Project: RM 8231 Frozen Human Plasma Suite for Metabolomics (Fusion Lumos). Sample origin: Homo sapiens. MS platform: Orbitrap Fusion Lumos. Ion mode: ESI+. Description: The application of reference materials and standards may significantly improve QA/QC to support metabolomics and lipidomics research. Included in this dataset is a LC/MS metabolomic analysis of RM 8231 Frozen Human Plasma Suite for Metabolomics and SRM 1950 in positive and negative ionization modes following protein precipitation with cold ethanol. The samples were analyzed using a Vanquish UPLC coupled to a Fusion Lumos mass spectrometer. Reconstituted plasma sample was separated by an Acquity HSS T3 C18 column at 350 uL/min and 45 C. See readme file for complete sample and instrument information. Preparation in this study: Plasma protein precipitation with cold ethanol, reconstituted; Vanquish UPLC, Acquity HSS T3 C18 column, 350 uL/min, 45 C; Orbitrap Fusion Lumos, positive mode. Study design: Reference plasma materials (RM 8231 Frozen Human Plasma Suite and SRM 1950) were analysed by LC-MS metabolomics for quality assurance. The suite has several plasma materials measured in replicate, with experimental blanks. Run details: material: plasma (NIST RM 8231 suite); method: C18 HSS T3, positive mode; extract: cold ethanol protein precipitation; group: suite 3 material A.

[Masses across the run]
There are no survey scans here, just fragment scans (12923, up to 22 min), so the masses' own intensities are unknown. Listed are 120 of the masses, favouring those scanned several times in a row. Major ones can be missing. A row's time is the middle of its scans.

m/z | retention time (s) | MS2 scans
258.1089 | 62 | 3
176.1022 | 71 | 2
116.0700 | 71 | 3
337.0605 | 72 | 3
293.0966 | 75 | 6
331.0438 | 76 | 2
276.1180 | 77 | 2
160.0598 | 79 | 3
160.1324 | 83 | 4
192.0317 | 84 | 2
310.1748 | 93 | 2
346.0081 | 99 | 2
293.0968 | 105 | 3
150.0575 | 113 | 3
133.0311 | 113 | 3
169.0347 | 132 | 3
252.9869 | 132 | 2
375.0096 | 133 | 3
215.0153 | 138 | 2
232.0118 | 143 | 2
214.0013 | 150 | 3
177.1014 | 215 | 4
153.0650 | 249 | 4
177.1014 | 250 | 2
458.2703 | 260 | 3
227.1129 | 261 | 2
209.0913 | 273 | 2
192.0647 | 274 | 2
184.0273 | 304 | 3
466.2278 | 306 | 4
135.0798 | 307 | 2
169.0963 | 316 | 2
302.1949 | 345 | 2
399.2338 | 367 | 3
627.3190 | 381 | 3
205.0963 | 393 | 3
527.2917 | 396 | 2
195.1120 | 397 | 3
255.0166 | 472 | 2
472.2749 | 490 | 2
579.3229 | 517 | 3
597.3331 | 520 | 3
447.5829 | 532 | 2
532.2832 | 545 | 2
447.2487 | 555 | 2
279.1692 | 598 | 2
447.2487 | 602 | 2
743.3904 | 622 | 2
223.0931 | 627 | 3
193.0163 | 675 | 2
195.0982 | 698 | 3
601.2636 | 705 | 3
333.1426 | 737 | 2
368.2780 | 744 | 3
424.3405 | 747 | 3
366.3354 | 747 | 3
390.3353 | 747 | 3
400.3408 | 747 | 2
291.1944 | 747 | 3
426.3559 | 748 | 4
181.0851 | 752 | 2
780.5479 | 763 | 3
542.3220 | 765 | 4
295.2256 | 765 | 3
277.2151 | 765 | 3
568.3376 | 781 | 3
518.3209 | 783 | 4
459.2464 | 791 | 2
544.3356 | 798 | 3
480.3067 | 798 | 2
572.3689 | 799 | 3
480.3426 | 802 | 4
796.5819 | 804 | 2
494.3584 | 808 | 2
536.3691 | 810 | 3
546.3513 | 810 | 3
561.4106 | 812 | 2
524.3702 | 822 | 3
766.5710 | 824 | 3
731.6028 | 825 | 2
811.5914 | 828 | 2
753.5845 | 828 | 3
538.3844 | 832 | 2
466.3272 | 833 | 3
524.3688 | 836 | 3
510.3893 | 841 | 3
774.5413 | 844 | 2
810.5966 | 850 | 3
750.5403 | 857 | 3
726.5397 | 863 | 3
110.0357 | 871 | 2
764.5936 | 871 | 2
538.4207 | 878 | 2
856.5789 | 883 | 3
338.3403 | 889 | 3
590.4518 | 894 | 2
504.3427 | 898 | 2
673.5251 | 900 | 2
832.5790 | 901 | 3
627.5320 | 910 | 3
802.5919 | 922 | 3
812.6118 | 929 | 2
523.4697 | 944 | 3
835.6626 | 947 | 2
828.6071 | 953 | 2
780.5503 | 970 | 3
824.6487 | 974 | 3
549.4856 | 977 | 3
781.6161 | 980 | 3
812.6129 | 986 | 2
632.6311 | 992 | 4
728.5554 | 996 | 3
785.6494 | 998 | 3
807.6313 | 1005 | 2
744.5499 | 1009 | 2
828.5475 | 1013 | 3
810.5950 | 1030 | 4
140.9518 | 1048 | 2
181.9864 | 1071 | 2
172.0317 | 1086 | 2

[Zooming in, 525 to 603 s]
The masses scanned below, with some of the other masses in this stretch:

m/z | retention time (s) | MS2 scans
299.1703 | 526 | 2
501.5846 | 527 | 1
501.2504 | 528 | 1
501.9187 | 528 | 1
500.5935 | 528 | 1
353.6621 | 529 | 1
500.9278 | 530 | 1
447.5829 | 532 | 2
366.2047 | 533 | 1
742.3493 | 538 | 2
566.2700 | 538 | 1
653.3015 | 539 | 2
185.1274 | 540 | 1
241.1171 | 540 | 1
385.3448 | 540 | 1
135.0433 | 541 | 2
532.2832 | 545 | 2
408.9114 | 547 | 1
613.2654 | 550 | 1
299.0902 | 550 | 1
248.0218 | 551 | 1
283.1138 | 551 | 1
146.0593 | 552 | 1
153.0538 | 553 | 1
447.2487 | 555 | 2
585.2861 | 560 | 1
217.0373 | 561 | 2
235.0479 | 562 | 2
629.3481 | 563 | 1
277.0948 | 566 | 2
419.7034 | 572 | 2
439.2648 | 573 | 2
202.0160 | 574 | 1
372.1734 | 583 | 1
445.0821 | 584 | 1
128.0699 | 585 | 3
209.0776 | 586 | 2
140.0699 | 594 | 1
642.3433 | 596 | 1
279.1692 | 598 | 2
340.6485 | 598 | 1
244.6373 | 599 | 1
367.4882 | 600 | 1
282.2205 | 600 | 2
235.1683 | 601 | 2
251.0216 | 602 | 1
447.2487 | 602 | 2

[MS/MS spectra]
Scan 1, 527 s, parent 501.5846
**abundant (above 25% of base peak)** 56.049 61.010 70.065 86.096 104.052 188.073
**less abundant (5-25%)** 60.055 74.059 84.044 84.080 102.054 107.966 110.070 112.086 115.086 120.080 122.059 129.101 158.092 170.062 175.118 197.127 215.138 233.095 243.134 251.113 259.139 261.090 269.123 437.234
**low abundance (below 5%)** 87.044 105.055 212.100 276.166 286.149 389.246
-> By mass alone: 158.092 C6H12N3O2+, 129.101 C6H13N2O+, 122.059 C7H8NO+, 120.080 C8H10N+, 115.086 C5H11N2O+, 112.086 C5H10N3+, 110.070 C5H8N3+, 102.054 C4H8NO2+, 86.096 C5H12N+, 84.080 C5H10N+, 84.044 C4H6NO+, 74.059 C3H8NO+, 70.065 C4H8N+, 56.049 C3H6N+. No formula scored well. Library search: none.

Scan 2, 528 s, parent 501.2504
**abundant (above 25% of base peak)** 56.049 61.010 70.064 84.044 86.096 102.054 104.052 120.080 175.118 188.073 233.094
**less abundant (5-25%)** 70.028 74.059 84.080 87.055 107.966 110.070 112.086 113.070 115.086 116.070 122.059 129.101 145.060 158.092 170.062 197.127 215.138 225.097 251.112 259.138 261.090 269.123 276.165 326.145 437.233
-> By mass alone: 158.092 C6H12N3O2+, 145.060 C5H9N2O3+, 129.101 C6H13N2O+, 122.059 C7H8NO+, 120.080 C8H10N+, 116.070 C5H10NO2+, 115.086 C5H11N2O+, 113.070 C5H9N2O+, 112.086 C5H10N3+, 110.070 C5H8N3+, 102.054 C4H8NO2+, 87.055 C3H7N2O+, 86.096 C5H12N+, 84.080 C5H10N+, 84.044 C4H6NO+, 74.059 C3H8NO+, 70.064 C4H8N+, 70.028 C3H4NO+, 56.049 C3H6N+. Tentative formulas, best first: C26H37N4O4S+, score 0.21. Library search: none.

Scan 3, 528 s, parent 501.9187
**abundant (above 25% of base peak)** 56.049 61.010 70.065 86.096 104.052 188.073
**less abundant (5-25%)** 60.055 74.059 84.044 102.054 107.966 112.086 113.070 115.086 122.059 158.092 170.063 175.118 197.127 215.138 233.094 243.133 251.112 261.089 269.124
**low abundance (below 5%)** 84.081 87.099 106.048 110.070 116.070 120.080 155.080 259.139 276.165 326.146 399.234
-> By mass alone: 158.092 C6H12N3O2+, 122.059 C7H8NO+, 115.086 C5H11N2O+, 113.070 C5H9N2O+, 112.086 C5H10N3+, 102.054 C4H8NO2+, 86.096 C5H12N+, 84.044 C4H6NO+, 74.059 C3H8NO+, 70.065 C4H8N+, 56.049 C3H6N+. No formula scored well. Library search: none.

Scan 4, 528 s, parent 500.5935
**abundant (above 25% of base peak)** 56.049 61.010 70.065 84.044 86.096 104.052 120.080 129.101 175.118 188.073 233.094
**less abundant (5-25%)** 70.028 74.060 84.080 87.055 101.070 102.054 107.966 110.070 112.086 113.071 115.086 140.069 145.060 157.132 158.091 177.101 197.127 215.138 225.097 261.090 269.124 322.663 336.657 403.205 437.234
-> By mass alone: 158.091 C6H12N3O2+, 157.132 C8H17N2O+, 145.060 C5H9N2O3+, 140.069 C7H10NO2+, 129.101 C6H13N2O+, 120.080 C8H10N+, 115.086 C5H11N2O+, 113.071 C5H9N2O+, 112.086 C5H10N3+, 110.070 C5H8N3+, 102.054 C4H8NO2+, 101.070 C4H9N2O+, 87.055 C3H7N2O+, 86.096 C5H12N+, 84.080 C5H10N+, 84.044 C4H6NO+, 74.060 C3H8NO+, 70.065 C4H8N+, 70.028 C3H4NO+, 56.049 C3H6N+. No formula scored well. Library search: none.

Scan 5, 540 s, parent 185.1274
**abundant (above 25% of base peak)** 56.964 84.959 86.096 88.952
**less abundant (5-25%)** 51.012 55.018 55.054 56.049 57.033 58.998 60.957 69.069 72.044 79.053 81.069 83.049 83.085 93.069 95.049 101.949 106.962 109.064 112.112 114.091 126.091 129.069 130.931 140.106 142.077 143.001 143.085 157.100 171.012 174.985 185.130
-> Composition C9H17N2O2+; not identified further. A better scan would help confirm this. Much of the strong signal is not assigned to this ion.

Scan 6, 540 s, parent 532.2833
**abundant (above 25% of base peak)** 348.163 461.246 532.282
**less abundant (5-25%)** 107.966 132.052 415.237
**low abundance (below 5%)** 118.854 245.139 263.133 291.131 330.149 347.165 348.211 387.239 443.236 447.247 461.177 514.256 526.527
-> Ion C23H39N7NaO6+, likely [M+Na]+ of C23H39N7O6; structure open.
Ranked candidates for C23H39N7O6 [M+Na]+:
- CC(C)CC(NC(=O)CNC(=O)C(CC(C)C)NC(=O)C(N)Cc1cnc[nH]1)C(=O)NC(C)C(=O)O (0.16)
- none of these (0.84)
Peak assignments:
- 132.052 C5H7N3Na+
- 263.133 C9H19N4O5+
- 330.149 C11H20N7O5+
- 347.165 C12H23N6O6+ loss of C11H16NNa
- 443.236 C22H31N6O4+
- 532.282 C23H39N7NaO6+ (precursor)

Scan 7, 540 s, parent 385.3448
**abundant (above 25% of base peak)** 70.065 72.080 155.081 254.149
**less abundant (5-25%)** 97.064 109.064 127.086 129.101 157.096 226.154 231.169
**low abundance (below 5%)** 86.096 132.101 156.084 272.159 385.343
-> By mass alone: 157.096 C7H13N2O2+, 155.081 C7H11N2O2+, 129.101 C6H13N2O+, 127.086 C6H11N2O+, 109.064 C7H9O+, 97.064 C6H9O+, 72.080 C4H10N+, 70.065 C4H8N+. No formula scored well. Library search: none.

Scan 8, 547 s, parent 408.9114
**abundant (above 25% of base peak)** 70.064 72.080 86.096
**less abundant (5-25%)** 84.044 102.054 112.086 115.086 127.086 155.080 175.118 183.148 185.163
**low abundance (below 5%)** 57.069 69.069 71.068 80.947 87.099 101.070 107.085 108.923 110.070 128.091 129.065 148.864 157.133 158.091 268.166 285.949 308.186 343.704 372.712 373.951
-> By mass alone: 155.080 C7H11N2O2+, 127.086 C6H11N2O+, 115.086 C5H11N2O+, 112.086 C5H10N3+, 102.054 C4H8NO2+, 86.096 C5H12N+, 84.044 C4H6NO+, 72.080 C4H10N+, 70.064 C4H8N+. No formula scored well. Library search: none.

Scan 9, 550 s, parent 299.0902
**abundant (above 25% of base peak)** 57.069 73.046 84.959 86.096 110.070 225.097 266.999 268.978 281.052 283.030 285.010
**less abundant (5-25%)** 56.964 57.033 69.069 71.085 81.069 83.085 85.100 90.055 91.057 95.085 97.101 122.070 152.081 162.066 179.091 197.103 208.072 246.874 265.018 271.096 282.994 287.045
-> By mass alone: 122.070 C6H8N3+, 110.070 C5H8N3+, 97.101 C7H13+, 95.085 C7H11+, 90.055 C3H8NO2+, 86.096 C5H12N+, 85.100 C6H13+, 83.085 C6H11+, 81.069 C6H9+, 71.085 C5H11+, 69.069 C5H9+, 57.069 C4H9+, 57.033 C3H5O+. No formula scored well. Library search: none.

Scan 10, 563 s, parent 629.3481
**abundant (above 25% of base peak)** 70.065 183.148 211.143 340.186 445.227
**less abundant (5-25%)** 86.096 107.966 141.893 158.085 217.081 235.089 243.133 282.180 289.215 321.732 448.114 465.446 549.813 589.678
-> By mass alone: 86.096 C5H12N+, 70.065 C4H8N+. No formula scored well. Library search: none.

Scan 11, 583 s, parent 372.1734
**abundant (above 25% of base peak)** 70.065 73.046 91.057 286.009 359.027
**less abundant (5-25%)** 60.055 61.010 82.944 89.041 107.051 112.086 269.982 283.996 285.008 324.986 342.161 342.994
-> Probably not a sample metabolite as such: aluminium adduct ion, AlC14H33O7S+.

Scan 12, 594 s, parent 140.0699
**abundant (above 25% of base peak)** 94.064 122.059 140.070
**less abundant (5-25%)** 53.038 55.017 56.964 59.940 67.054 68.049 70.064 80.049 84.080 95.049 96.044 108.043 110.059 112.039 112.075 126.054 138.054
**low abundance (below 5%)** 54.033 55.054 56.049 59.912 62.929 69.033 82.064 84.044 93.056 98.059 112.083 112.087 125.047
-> Composition C7H10NO2+; not identified further.
Ranked candidates:
- deferiprone, Cc1c(O)c(=O)ccn1C as [M+H]+ (0.07)
- 5-(hydroxymethyl)-1-methylpyrrole-2-carbaldehyde, Cn1c(C=O)ccc1CO as [M+H]+ (0.06)
- 1,4-dimethylpyridin-1-ium-2,3-diol, Cc1cc[n+](C)c(O)c1O as [M+H]+ (0.03)
- none of these (0.84)
Peak assignments:
- 53.038 C4H5+ loss of C3H5NO2
- 55.017 C3H3O+ loss of C4H7NO
- 55.054 C4H7+ loss of C3H3NO2
- 56.049 C3H6N+ loss of C4H4O2
- 67.054 C5H7+ loss of C2H3NO2
- 68.049 C4H6N+ loss of C3H4O2
- 69.033 C4H5O+ loss of C3H5NO
- 70.064 C4H8N+ loss of C3H2O2
- 80.049 C5H6N+ loss of C2H4O2
- 82.064 C5H8N+ loss of C2H2O2
- 84.080 C5H10N+ loss of C2O2
- 94.064 C6H8N+ loss of CH2O2
- 95.049 C6H7O+ loss of CH3NO
- 96.044 C5H6NO+ loss of C2H4O
- 108.043 C6H6NO+ loss of CH4O
- 110.059 C6H8NO+ loss of CH2O
- 112.039 C5H6NO2+ loss of C2H4
- 112.075 C6H10NO+ loss of CO
- 122.059 C7H8NO+ loss of H2O
- 126.054 C6H8NO2+ loss of CH2
- 140.070 C7H10NO2+ (precursor)

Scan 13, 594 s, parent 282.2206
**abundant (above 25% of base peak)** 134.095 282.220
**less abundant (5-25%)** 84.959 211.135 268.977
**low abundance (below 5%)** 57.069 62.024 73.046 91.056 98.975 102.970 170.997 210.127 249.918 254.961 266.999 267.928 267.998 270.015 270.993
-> Composition C20H28N+; not identified further. Likely class: Benzene and substituted derivatives.
Ranked candidates for C20H27N [M+H]+:
- N-phenyl-4-(2,4,4-trimethylpentan-2-yl)aniline, CC(C)(C)CC(C)(C)c1ccc(Nc2ccccc2)cc1 (0.15)
- DBDPA, CC(C)(C)c1ccc(Nc2ccc(C(C)(C)C)cc2)cc1 (0.04)
- none of these (0.81)
Peak assignments:
- 57.069 C4H9+
- 134.095 C9H12N+ loss of C11H16
- 210.127 C15H16N+ loss of C5H12
- 211.135 C15H17N+•
- 282.220 C20H28N+ (precursor)

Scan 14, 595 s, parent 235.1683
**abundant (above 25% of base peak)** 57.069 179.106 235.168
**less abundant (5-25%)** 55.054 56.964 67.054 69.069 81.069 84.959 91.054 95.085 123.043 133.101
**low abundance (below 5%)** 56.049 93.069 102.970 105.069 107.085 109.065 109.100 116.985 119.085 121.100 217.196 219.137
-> Composition C15H23O2+; not identified further.
Peak assignments:
- 55.054 C4H7+ loss of C11H16O2
- 57.069 C4H9+ loss of C11H14O2
- 67.054 C5H7+ loss of C10H16O2
- 69.069 C5H9+ loss of C10H14O2
- 81.069 C6H9+ loss of C9H14O2
- 91.054 C7H7+ loss of C8H16O2
- 93.069 C7H9+ loss of C8H14O2
- 95.085 C7H11+ loss of C8H12O2
- 105.069 C8H9+ loss of C7H14O2
- 107.085 C8H11+ loss of C7H12O2
- 109.100 C8H13+ loss of C7H10O2
- 119.085 C9H11+ loss of C6H12O2
- 123.043 C7H7O2+ loss of C8H16
- 133.101 C10H13+ loss of C5H10O2
- 179.106 C11H15O2+ loss of C4H8
- 235.168 C15H23O2+ (precursor)

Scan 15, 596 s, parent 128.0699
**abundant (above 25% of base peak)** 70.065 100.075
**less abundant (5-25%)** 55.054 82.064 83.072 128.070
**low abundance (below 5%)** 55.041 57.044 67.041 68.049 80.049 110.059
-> Composition C6H10NO2+; not identified further.
Peak assignments:
- 55.054 C4H7+ loss of C2H3NO2
- 70.065 C4H8N+ loss of C2H2O2
- 82.064 C5H8N+ loss of CH2O2
- 100.075 C5H10NO+ loss of CO
- 128.070 C6H10NO2+ (precursor)

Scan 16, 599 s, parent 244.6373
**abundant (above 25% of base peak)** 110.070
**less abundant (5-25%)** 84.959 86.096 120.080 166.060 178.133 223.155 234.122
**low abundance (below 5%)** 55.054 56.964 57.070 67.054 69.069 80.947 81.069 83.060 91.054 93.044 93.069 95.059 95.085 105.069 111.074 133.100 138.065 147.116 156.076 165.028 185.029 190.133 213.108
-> No formula scored well. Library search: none.

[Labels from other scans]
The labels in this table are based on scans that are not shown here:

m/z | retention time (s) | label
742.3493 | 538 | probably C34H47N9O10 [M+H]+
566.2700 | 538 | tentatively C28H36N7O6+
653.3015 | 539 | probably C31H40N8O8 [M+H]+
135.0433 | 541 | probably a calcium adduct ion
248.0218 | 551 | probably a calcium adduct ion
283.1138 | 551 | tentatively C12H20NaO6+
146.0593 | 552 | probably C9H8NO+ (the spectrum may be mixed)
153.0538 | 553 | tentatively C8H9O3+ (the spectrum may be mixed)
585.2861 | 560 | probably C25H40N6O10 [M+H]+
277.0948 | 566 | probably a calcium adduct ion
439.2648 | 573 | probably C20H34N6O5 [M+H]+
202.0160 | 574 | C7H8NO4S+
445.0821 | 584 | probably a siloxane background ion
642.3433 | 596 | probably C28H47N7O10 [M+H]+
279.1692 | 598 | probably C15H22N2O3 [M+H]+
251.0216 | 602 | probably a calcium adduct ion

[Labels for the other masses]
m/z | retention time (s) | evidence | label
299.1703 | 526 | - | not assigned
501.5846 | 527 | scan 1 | not assigned
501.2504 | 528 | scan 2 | not assigned
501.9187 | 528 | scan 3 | not assigned
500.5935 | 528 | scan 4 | not assigned
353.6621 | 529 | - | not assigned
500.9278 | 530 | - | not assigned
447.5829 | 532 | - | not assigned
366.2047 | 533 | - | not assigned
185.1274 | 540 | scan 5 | probably C9H17N2O2+ (the spectrum may be mixed)
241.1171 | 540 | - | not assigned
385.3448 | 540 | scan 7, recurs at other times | not assigned (perhaps background, or a peak's tail)
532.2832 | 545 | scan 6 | probably C23H39N7O6 [M+Na]+
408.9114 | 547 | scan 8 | not assigned
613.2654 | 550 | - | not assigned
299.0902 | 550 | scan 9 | not assigned
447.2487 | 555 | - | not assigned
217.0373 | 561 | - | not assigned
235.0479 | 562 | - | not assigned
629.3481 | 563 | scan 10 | not assigned
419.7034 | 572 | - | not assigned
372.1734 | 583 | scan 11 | probably an aluminium adduct ion
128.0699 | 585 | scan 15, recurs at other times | C6H10NO2+ (perhaps background, or a peak's tail)
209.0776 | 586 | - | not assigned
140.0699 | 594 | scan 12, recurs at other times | C7H10NO2+ (perhaps background, or a peak's tail)
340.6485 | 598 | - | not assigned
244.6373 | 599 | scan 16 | not assigned
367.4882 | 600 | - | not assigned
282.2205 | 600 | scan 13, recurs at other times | C20H28N+ (perhaps background, or a peak's tail)
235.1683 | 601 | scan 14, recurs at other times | C15H23O2+ (perhaps background, or a peak's tail)
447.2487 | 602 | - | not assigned